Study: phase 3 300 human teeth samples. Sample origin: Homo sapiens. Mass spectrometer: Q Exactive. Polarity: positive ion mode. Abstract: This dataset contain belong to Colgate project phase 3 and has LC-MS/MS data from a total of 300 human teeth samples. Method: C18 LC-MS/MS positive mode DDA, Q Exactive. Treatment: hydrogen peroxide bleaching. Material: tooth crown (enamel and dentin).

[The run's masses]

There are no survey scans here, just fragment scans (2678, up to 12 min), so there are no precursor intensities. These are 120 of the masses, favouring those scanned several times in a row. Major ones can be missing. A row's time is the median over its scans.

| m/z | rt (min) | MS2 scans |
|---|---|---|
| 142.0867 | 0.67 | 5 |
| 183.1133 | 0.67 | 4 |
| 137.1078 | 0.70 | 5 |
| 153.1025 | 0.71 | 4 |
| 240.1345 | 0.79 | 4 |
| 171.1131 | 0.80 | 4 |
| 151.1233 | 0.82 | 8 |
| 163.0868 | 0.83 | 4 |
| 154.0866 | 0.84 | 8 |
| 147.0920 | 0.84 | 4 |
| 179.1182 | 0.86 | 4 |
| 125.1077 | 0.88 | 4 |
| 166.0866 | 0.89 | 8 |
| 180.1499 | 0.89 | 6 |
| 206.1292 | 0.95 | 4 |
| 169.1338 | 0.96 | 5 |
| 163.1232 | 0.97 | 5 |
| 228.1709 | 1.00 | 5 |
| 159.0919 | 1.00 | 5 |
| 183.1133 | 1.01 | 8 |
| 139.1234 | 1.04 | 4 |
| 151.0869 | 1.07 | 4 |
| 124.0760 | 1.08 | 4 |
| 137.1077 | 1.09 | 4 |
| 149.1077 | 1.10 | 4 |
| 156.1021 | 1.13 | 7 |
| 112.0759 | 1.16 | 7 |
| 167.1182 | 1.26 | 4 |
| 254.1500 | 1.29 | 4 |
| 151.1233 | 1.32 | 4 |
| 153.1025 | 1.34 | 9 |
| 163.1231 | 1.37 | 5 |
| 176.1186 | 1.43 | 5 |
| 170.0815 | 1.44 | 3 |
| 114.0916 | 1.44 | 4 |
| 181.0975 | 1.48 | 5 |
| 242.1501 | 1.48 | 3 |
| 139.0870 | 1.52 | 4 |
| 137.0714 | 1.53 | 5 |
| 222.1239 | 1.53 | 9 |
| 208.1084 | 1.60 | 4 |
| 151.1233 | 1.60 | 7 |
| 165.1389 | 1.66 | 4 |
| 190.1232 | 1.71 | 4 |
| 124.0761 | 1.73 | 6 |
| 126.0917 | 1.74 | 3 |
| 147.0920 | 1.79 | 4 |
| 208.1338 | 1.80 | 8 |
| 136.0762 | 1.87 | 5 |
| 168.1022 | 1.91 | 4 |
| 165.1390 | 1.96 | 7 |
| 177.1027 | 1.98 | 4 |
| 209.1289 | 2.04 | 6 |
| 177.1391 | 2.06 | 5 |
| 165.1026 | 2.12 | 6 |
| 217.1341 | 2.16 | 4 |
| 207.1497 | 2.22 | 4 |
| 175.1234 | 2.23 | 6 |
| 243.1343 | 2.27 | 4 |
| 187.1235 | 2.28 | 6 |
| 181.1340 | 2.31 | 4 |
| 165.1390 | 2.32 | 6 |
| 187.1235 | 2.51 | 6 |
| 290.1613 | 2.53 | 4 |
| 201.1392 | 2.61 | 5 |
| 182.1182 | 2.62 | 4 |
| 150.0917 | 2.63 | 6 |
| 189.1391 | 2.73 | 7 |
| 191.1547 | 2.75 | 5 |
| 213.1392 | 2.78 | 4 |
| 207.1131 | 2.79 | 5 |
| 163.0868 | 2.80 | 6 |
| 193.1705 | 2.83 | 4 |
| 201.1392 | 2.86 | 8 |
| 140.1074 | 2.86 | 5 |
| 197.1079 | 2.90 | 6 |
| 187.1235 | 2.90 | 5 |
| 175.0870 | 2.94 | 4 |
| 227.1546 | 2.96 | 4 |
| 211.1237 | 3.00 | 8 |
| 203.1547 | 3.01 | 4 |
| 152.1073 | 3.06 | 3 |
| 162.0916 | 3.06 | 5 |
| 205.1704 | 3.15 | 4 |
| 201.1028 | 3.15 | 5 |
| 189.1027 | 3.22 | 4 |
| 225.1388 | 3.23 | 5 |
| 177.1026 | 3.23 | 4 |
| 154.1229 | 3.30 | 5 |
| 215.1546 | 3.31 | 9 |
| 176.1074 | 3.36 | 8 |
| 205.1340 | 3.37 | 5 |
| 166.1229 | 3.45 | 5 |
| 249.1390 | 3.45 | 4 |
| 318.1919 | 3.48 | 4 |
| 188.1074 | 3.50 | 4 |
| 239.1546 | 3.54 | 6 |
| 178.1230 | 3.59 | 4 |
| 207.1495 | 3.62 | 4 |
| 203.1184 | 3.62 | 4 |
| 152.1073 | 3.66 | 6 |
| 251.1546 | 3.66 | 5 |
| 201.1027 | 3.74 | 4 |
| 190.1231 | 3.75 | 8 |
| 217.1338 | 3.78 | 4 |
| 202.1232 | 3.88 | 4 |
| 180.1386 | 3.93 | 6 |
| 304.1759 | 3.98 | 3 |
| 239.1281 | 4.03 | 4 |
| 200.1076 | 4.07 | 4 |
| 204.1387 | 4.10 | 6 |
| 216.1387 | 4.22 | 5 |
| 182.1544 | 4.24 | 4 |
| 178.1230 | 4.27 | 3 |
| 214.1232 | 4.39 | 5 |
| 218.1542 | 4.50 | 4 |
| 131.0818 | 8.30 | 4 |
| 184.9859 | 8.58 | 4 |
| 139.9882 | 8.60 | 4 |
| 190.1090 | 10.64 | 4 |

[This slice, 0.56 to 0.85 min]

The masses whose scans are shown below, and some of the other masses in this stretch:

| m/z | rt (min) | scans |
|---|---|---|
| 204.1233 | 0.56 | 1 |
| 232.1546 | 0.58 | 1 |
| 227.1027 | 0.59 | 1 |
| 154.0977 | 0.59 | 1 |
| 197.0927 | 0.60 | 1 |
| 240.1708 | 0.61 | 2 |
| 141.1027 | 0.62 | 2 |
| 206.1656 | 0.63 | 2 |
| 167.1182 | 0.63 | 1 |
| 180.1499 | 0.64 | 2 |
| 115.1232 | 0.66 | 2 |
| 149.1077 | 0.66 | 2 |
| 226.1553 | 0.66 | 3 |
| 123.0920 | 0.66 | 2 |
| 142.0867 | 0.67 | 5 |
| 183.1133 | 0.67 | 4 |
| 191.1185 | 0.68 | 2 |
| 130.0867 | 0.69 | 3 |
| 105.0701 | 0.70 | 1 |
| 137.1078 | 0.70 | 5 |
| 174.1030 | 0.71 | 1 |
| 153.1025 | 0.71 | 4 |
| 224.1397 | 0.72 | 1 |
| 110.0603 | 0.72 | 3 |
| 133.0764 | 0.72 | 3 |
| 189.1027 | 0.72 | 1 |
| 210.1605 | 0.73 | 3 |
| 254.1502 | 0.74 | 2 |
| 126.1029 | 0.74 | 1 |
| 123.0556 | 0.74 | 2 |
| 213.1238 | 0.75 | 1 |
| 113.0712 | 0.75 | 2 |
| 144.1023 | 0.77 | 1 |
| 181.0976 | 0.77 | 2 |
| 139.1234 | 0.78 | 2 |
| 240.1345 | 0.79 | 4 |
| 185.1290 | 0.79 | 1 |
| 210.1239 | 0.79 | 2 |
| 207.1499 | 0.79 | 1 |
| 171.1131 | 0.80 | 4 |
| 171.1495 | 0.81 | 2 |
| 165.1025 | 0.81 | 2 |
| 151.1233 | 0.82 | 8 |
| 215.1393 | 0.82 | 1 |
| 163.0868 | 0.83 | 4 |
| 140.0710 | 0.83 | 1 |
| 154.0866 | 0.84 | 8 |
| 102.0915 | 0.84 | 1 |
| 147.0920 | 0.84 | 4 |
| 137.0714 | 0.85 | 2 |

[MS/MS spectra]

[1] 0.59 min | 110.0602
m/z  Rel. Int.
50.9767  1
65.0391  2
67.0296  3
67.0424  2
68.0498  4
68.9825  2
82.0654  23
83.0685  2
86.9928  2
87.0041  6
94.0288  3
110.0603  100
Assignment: Likely formula C6H7NO ([M+H]+, ion C6H8NO+).
Peak assignments: 65.0391 C5H5+ (loss of CH3NO); 68.0498 C4H6N+ (loss of C2H2O); 82.0654 C5H8N+ (loss of CO); 94.0288 C5H4NO+ (loss of CH4); 110.0603 precursor

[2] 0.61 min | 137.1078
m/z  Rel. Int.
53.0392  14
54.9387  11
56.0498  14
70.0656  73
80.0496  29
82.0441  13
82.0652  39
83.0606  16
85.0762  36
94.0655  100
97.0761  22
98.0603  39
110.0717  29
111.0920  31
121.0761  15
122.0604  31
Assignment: Tentative composition C8H13N2+.
Peak assignments: 53.0392 C4H5+ (loss of C4H8N2); 56.0498 C3H6N+ (loss of C5H7N); 70.0656 C4H8N+ (loss of C4H5N); 80.0496 C5H6N+ (loss of C3H7N); 82.0652 C5H8N+ (loss of C3H5N); 83.0606 C4H7N2+ (loss of C4H6); 85.0762 C4H9N2+ (loss of C4H4); 94.0655 C6H8N+ (loss of C2H5N); 97.0761 C5H9N2+ (loss of C3H4); 111.0920 C6H11N2+ (loss of C2H2); 121.0761 C7H9N2+ (loss of CH4)

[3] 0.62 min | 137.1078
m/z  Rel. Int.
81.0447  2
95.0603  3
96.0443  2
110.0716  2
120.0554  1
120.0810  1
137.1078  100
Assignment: Tentative composition C8H13N2+.
Structure candidates for C8H12N2 [M+H]+, most likely first: 2-isobutylpyrazine, CC(C)Cc1cnccn1, p=10%; none of these, p=90%
Peak assignments: 81.0447 C4H5N2+ (loss of C4H8); 95.0603 C5H7N2+ (loss of C3H6); 120.0810 C8H10N+ (loss of NH3); 137.1078 precursor

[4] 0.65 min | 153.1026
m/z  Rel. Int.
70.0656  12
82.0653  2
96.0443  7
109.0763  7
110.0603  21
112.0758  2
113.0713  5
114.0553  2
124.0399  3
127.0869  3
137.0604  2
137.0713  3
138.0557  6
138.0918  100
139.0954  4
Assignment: Composition C8H13N2O+; not identified further.

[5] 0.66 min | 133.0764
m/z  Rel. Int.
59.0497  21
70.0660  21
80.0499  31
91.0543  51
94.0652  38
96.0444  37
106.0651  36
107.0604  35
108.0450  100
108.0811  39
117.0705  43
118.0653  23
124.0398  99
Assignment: Tentative composition C8H9N2+. This scan alone may not settle the call. Much of the strong signal is not assigned to this ion.

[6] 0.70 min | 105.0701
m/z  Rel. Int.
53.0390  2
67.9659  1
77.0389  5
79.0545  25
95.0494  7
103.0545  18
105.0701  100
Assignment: Composition C8H9+; not identified further.
Peak assignments: 53.0390 C4H5+ (loss of C4H4); 77.0389 C6H5+ (loss of C2H4); 79.0545 C6H7+ (loss of C2H2); 105.0701 precursor

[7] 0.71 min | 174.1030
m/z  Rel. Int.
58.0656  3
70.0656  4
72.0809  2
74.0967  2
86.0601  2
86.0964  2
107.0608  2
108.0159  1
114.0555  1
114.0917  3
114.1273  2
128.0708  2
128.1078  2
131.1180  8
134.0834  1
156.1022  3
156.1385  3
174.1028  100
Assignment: By mass alone: 107.0608 C6H7N2+, 86.0964 C5H12N+, 74.0967 C4H12N+, 72.0809 C4H10N+, 70.0656 C4H8N+, 58.0656 C3H8N+.

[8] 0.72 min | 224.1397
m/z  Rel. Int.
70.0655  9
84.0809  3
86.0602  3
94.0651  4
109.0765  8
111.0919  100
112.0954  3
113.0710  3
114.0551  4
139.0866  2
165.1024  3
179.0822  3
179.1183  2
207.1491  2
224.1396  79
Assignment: Composition C11H18N3O2+; not identified further.
Peak assignments: 70.0655 C4H8N+; 94.0651 C6H8N+; 109.0765 C6H9N2+; 111.0919 C6H11N2+; 114.0551 C5H8NO2+; 224.1396 precursor

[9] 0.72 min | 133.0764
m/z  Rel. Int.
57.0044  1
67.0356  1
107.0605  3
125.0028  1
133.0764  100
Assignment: Composition C8H9N2+; not identified further. This scan alone may not settle the call.

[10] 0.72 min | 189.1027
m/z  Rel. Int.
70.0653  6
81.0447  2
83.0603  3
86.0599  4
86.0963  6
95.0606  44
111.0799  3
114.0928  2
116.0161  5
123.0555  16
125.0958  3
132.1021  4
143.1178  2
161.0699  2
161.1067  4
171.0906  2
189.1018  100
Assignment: Tentative composition C11H13N2O+.
Peak assignments: 70.0653 C4H8N+; 81.0447 C4H5N2+; 83.0603 C4H7N2+; 86.0599 C4H8NO+; 95.0606 C5H7N2+ (loss of C6H6O); 111.0799 C7H11O+ (loss of C4H2N2); 123.0555 C6H7N2O+ (loss of C5H6); 161.1067 C10H13N2+ (loss of CO); 189.1018 precursor

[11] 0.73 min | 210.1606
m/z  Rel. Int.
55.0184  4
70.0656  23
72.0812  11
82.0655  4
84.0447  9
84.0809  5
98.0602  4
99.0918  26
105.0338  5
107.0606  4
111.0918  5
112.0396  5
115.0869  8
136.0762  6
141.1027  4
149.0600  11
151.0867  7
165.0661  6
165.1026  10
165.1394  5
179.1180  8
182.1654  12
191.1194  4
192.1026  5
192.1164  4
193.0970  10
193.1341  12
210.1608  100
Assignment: Tentative composition C11H20N3O+. This scan alone may not settle the call.
Peak assignments: 55.0184 C3H3O+; 70.0656 C4H8N+; 72.0812 C4H10N+; 82.0655 C5H8N+; 84.0447 C4H6NO+; 84.0809 C5H10N+; 98.0602 C5H8NO+; 99.0918 C5H11N2+; 105.0338 C7H5O+; 107.0606 C6H7N2+; 111.0918 C6H11N2+ (loss of C5H9NO); 115.0869 C5H11N2O+ (loss of C6H9N); 136.0762 C8H10NO+ (loss of C3H10N2); 141.1027 C7H13N2O+ (loss of C4H7N); 151.0867 C8H11N2O+ (loss of C3H9N); 165.1026 C9H13N2O+ (loss of C2H7N); 165.1394 C10H17N2+ (loss of CH3NO); 179.1180 C10H15N2O+ (loss of CH5N); 182.1654 C10H20N3+ (loss of CO); 193.1341 C11H17N2O+ (loss of NH3); 210.1608 precursor

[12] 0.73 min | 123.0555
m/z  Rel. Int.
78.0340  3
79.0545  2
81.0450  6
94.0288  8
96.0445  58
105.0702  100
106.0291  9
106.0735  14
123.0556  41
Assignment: Likely formula C6H6N2O ([M+H]+, ion C6H7N2O+).

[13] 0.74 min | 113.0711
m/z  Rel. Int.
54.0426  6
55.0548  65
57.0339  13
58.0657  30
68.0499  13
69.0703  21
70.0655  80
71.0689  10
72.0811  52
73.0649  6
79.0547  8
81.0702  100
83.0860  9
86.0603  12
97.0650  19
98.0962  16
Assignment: Tentative composition C5H9N2O+.

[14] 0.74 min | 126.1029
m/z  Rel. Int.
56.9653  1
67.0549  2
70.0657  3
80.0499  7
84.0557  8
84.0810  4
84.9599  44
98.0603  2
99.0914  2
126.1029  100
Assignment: Tentative composition C6H12N3+.

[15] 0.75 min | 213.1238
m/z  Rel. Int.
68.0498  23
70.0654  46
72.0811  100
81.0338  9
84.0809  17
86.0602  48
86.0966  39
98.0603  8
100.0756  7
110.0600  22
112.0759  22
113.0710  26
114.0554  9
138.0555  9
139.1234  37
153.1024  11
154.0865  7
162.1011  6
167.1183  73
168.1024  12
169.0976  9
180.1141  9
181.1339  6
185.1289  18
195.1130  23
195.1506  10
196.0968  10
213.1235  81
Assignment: Likely formula C10H16N2O3 ([M+H]+, ion C10H17N2O3+). Class: Carboxylic acids and derivatives.
Peak assignments: 68.0498 C4H6N+; 70.0654 C4H8N+; 72.0811 C4H10N+; 81.0338 C5H5O+; 84.0809 C5H10N+; 86.0602 C4H8NO+; 86.0966 C5H12N+; 98.0603 C5H8NO+; 100.0756 C5H10NO+; 110.0600 C6H8NO+; 112.0759 C6H10NO+; 113.0710 C5H9N2O+; 114.0554 C5H8NO2+ (loss of C5H9NO); 138.0555 C7H8NO2+ (loss of C3H9NO); 139.1234 C8H15N2+ (loss of C2H2O3); 153.1024 C8H13N2O+ (loss of C2H4O2); 154.0865 C8H12NO2+ (loss of C2H5NO); 167.1183 C9H15N2O+ (loss of CH2O2); 168.1024 C9H14NO2+ (loss of CH3NO); 169.0976 C8H13N2O2+ (loss of C2H4O); 185.1289 C9H17N2O2+ (loss of CO); 195.1130 C10H15N2O2+ (loss of H2O); 196.0968 C10H14NO3+ (loss of NH3); 213.1235 precursor

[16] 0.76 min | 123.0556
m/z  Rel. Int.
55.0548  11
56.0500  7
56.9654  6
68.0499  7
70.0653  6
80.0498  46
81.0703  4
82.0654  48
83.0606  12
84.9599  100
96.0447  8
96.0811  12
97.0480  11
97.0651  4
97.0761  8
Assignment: Tentative composition C6H7N2O+. Much of the strong signal is not assigned to this ion.

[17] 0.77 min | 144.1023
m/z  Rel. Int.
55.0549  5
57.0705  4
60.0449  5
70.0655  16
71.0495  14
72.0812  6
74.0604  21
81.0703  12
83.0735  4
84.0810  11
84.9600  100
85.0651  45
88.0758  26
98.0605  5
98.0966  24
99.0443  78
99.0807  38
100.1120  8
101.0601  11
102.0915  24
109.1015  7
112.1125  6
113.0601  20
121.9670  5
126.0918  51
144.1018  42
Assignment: Composition C7H14NO2+; not identified further.
Peak assignments: 55.0549 C4H7+ (loss of C3H7NO2); 60.0449 C2H6NO+ (loss of C5H8O); 70.0655 C4H8N+ (loss of C3H6O2); 71.0495 C4H7O+ (loss of C3H7NO); 72.0812 C4H10N+ (loss of C3H4O2); 74.0604 C3H8NO+ (loss of C4H6O); 81.0703 C6H9+ (loss of CH5NO2); 84.0810 C5H10N+ (loss of C2H4O2); 85.0651 C5H9O+ (loss of C2H5NO); 88.0758 C4H10NO+ (loss of C3H4O); 98.0605 C5H8NO+ (loss of C2H6O); 98.0966 C6H12N+ (loss of CH2O2); 99.0443 C5H7O2+ (loss of C2H7N); 99.0807 C6H11O+ (loss of CH3NO); 100.1120 C6H14N+ (loss of CO2); 101.0601 C5H9O2+ (loss of C2H5N); 102.0915 C5H12NO+ (loss of C2H2O); 113.0601 C6H9O2+ (loss of CH5N); 126.0918 C7H12NO+ (loss of H2O); 144.1018 precursor

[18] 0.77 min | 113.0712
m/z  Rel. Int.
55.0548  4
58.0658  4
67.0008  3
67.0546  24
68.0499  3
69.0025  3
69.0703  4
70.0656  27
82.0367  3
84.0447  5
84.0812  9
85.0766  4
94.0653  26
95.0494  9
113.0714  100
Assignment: Composition C5H9N2O+; not identified further.

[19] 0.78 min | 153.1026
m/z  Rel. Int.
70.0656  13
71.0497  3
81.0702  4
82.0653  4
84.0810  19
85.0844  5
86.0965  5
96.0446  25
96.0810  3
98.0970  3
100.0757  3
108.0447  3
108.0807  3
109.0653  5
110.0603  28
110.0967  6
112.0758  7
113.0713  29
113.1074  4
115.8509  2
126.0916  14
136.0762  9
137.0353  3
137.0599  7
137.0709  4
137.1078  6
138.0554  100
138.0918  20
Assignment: Composition C8H13N2O+; not identified further.
Peak assignments: 70.0656 C4H8N+ (loss of C4H5NO); 84.0810 C5H10N+ (loss of C3H3NO); 86.0965 C5H12N+ (loss of C3HNO); 96.0446 C5H6NO+ (loss of C3H7N); 109.0653 C7H9O+ (loss of CH4N2); 110.0603 C6H8NO+ (loss of C2H5N); 110.0967 C7H12N+ (loss of HNCO); 112.0758 C6H10NO+ (loss of C2H3N); 113.0713 C5H9N2O+ (loss of C3H4); 126.0916 C7H12NO+ (loss of HCN); 136.0762 C8H10NO+ (loss of NH3)

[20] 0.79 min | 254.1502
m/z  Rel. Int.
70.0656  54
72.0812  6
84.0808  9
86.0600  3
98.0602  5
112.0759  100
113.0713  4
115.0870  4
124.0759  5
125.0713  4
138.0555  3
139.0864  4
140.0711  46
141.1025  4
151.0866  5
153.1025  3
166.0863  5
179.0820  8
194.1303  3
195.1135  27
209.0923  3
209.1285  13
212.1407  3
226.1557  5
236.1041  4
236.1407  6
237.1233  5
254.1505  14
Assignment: Likely formula C12H19N3O3 ([M+H]+, ion C12H20N3O3+). Class: Carboxylic acids and derivatives.
Structure candidates for C12H19N3O3 [M+H]+, most likely first: CC(=O)N1CCCC1C(=O)N1CCCC1C(N)=O, p=49%; CC=C(NC(=O)C1CCCN1C(C)=O)C(=O)NC, p=3%; none of these, p=48%
Peak assignments: 70.0656 C4H8N+; 72.0812 C4H10N+; 84.0808 C5H10N+; 98.0602 C5H8NO+; 112.0759 C6H10NO+; 113.0713 C5H9N2O+; 115.0870 C5H11N2O+; 124.0759 C7H10NO+; 140.0711 C7H10NO2+; 141.1025 C7H13N2O+; 151.0866 C8H11N2O+; 166.0863 C9H12NO2+ (loss of C3H8N2O); 179.0820 C9H11N2O2+ (loss of C3H9NO); 195.1135 C10H15N2O2+ (loss of C2H5NO); 209.1285 C11H17N2O2+ (loss of CH3NO); 226.1557 C11H20N3O2+ (loss of CO); 236.1407 C12H18N3O2+ (loss of H2O); 237.1233 C12H17N2O3+ (loss of NH3); 254.1505 precursor

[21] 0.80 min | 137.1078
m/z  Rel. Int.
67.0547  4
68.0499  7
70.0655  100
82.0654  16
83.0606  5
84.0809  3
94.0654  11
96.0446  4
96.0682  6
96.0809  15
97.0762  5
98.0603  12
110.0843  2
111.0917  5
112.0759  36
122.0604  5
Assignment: Tentative composition C8H13N2+.
Peak assignments: 68.0499 C4H6N+ (loss of C4H7N); 70.0655 C4H8N+ (loss of C4H5N); 82.0654 C5H8N+ (loss of C3H5N); 83.0606 C4H7N2+ (loss of C4H6); 94.0654 C6H8N+ (loss of C2H5N); 96.0809 C6H10N+ (loss of C2H3N); 97.0762 C5H9N2+ (loss of C3H4); 111.0917 C6H11N2+ (loss of C2H2)

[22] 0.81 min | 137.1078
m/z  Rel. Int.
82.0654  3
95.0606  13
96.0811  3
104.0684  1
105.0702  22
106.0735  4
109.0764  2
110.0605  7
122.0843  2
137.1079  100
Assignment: Likely formula C8H12N2 ([M+H]+, ion C8H13N2+).

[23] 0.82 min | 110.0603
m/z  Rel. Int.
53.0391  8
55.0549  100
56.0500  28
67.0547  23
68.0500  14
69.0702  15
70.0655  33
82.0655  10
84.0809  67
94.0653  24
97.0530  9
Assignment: Composition C6H8NO+; not identified further.
Peak assignments: 53.0391 C4H5+ (loss of C2H3NO); 55.0549 C4H7+ (loss of C2HNO); 56.0500 C3H6N+ (loss of C3H2O); 67.0547 C5H7+ (loss of HNCO); 68.0500 C4H6N+ (loss of C2H2O); 82.0655 C5H8N+ (loss of CO)

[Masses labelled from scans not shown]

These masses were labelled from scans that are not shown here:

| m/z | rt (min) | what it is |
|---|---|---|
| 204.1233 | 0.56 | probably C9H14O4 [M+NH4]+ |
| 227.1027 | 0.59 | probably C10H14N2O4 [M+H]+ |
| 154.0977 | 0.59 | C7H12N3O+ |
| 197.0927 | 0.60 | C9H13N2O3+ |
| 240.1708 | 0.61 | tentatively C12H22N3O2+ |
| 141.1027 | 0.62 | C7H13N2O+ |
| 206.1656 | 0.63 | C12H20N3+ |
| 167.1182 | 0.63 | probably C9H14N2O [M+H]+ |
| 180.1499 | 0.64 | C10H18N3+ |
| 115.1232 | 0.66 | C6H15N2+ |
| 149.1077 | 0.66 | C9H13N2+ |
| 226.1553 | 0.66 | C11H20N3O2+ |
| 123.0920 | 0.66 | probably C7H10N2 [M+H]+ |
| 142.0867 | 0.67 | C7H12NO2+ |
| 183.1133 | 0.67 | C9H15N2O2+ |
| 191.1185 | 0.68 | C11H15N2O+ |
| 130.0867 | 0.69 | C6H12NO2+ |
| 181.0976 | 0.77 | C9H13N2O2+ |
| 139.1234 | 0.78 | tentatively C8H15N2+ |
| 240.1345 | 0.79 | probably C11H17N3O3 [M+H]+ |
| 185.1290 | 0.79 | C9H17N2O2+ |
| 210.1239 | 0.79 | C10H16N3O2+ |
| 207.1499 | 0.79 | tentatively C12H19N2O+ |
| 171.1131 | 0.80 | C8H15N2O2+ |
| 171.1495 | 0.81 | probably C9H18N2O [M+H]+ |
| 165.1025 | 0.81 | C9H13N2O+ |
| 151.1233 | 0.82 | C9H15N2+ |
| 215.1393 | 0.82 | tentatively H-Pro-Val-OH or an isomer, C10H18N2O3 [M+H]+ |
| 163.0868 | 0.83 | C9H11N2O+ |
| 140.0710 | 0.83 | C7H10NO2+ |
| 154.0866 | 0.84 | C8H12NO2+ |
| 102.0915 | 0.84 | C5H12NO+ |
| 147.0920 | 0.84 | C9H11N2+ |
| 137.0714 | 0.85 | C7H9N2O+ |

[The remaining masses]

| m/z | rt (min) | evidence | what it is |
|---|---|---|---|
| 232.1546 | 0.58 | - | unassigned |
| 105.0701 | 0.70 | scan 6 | C8H9+ |
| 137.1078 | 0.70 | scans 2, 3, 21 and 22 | probably C8H12N2 [M+H]+ |
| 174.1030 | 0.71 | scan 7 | unassigned |
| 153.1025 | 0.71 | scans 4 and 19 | probably C8H13N2O+ |
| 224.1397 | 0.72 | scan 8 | C11H18N3O2+ |
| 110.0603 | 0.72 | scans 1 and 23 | probably C6H7NO [M+H]+ |
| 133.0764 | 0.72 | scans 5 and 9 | tentatively C8H9N2+ (the spectrum may be mixed) |
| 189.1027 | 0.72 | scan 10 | tentatively C11H13N2O+ |
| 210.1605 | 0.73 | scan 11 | tentatively C11H20N3O+ |
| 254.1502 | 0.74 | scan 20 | probably C12H19N3O3 [M+H]+ |
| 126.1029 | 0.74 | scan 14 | tentatively C6H12N3+ |
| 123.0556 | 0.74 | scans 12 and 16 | probably C6H6N2O [M+H]+ |
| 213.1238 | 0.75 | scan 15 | probably C10H16N2O3 [M+H]+ |
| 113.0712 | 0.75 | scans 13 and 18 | tentatively C5H9N2O+ |
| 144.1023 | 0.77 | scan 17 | C7H14NO2+ |